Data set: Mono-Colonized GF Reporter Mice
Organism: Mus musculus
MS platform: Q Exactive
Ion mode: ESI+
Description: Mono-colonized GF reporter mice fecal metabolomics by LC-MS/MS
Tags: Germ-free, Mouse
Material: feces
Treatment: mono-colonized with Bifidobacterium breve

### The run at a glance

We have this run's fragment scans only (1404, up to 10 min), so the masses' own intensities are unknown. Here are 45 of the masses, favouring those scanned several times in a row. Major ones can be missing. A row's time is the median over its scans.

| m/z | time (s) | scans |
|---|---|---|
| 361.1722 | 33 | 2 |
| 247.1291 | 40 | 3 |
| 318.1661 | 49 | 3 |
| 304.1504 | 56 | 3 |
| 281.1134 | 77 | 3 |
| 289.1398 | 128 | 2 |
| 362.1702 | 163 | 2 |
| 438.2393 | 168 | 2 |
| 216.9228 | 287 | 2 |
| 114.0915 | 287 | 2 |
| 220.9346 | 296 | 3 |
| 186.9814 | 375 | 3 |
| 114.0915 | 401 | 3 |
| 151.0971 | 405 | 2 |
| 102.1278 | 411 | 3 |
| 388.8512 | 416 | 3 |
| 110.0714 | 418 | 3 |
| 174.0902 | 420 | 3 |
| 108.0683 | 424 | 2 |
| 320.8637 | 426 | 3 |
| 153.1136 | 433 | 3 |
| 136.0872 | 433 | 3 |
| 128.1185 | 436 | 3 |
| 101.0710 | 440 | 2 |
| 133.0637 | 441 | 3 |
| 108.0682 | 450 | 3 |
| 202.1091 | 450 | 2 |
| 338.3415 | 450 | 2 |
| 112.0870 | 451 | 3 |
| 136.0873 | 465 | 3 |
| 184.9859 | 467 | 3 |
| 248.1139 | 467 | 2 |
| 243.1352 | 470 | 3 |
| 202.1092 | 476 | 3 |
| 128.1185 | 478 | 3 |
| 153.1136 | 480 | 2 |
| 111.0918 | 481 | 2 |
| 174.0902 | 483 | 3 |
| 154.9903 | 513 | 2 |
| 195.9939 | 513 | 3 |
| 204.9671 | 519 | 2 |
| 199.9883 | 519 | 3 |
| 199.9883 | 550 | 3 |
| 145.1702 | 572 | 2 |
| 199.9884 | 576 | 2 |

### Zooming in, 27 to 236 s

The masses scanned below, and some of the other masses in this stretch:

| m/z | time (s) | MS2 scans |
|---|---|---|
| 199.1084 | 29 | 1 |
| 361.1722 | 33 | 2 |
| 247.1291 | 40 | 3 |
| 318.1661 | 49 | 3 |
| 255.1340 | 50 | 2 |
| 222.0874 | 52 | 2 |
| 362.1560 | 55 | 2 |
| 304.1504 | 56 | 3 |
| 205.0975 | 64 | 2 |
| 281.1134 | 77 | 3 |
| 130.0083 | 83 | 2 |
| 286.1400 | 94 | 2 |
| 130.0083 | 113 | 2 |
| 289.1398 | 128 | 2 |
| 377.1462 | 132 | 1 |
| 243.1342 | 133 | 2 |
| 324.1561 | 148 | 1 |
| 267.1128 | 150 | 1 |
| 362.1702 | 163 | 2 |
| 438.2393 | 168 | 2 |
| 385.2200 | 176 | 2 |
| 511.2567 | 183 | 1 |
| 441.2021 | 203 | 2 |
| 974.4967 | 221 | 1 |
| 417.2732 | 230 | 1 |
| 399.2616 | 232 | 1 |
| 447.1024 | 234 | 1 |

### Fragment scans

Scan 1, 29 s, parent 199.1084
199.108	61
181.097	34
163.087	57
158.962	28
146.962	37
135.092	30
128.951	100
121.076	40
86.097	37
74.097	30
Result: Ion formula probably C9H15N2O3+.

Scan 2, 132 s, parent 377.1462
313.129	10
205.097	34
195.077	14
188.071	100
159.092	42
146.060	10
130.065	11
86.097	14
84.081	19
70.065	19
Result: Peaks explained: 205.097 C11H13N2O2+, 188.071 C11H10NO2+, 159.092 C10H11N2+. Likely NC(CC(=O)O)C(=O)NCC(=O)NC(Cc1c[nH]c2ccccc12)C(=O)O or a close isomer (C17H20N4O6, [M+H]+).

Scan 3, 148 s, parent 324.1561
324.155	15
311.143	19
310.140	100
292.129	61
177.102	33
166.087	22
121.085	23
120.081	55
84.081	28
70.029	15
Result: Candidate ion formulas, none certain: C15H22N3O5+, score 0.40. Losses from the precursor: CH4O to 292.129. Fragments with one fitting formula: 120.081 C8H10N+, 84.081 C5H10N+, 70.029 C3H4NO+. Possible markers: 120.081 (phenylalanine immonium), 84.081 (lysine or pipecolate immonium).

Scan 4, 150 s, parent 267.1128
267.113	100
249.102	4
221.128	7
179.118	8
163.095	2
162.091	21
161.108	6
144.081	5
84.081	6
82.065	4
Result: Losses from the precursor: H2O to 249.102. Fragments with one fitting formula: 161.108 C10H13N2+, 144.081 C10H10N+, 84.081 C5H10N+, 82.065 C5H8N+. Possible markers: 84.081 (lysine or pipecolate immonium).

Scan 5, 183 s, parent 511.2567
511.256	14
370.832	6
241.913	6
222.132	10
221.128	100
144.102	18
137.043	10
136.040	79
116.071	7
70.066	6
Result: Fragments with one fitting formula: 144.102 C7H14NO2+, 116.071 C5H10NO2+, 70.066 C4H8N+.

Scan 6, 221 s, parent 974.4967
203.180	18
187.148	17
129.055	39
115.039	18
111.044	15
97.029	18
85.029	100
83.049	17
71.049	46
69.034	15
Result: [M+NH4]+ of C47H72O20; a weak lead is CC1OC(OC2C(OC(=O)C34CCC(C)(C)CC3C3=CCC5C6(C)CC(O)C(OC7OC(C(=O)O)C(O)C(O)C7O)C(C)(C(=O)O)C6CCC5(C)C3(C)CC4)OCC(O)C2O)C(O)C(O)C1O or something close to it. Class: Prenol lipids.
Possible structures for C47H72O20 [M+NH4]+ (probability): CC1OC(OC2C(OC(=O)C34CCC(C)(C)CC3C3=CCC5C6(C)CC(O)C(OC7OC(C(=O)O)C(O)C(O)C7O)C(C)(C(=O)O)C6CCC5(C)C3(C)CC4)OCC(O)C2O)C(O)C(O)C1O (0.39); none of these (0.61)

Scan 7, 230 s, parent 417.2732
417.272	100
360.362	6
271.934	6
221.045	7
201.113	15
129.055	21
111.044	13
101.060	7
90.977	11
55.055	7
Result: Likely formula C22H38N2O4 ([M+Na]+, ion C22H38N2NaO4+). This ion alone may not settle the call.

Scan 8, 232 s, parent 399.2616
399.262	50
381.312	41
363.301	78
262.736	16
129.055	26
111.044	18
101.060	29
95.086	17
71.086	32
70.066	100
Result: Ion formula probably C22H36N2NaO3+. This ion alone may not settle the call.

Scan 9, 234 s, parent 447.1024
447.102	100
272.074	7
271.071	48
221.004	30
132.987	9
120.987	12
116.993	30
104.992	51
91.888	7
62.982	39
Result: Losses from the precursor: C6H8O6 to 271.071.

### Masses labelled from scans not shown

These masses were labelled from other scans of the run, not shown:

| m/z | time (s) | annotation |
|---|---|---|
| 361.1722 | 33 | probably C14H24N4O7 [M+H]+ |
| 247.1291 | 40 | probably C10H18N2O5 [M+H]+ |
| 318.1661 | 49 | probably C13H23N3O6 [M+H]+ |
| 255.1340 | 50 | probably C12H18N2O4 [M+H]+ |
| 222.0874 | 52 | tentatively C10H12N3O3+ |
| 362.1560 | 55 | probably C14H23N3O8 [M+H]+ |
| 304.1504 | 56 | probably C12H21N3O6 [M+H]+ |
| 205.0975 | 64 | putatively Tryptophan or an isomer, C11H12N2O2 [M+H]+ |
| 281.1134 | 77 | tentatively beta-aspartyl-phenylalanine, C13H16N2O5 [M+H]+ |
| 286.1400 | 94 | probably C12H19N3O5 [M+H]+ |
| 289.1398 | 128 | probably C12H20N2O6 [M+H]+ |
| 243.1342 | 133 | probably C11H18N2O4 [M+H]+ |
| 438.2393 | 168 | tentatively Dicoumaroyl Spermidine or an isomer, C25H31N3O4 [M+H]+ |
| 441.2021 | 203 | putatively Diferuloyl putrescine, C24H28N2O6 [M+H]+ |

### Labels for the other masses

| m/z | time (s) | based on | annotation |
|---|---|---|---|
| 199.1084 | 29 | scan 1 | tentatively C9H15N2O3+ |
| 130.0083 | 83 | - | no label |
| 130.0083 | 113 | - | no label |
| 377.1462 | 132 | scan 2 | likely NC(CC(=O)O)C(=O)NCC(=O)NC(Cc1c[nH]c2ccccc12)C(=O)O or an isomer, C17H20N4O6 [M+H]+ |
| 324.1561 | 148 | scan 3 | no label |
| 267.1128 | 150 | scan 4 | no label |
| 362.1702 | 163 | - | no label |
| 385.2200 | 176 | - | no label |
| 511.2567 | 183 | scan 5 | no label |
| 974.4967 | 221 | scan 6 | tentatively CC1OC(OC2C(OC(=O)C34CCC(C)(C)CC3C3=CCC5C6(C)CC(O)C(OC7OC(C(=O)O)C(O)C(O)C7O)C(C)(C(=O)O)C6CCC5(C)C3(C)CC4)OCC(O)C2O)C(O)C(O)C1O or an isomer, C47H72O20 [M+NH4]+ |
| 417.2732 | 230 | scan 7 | probably C22H38N2O4 [M+Na]+ |
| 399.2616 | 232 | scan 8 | tentatively C22H36N2NaO3+ |
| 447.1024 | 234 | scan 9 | no label |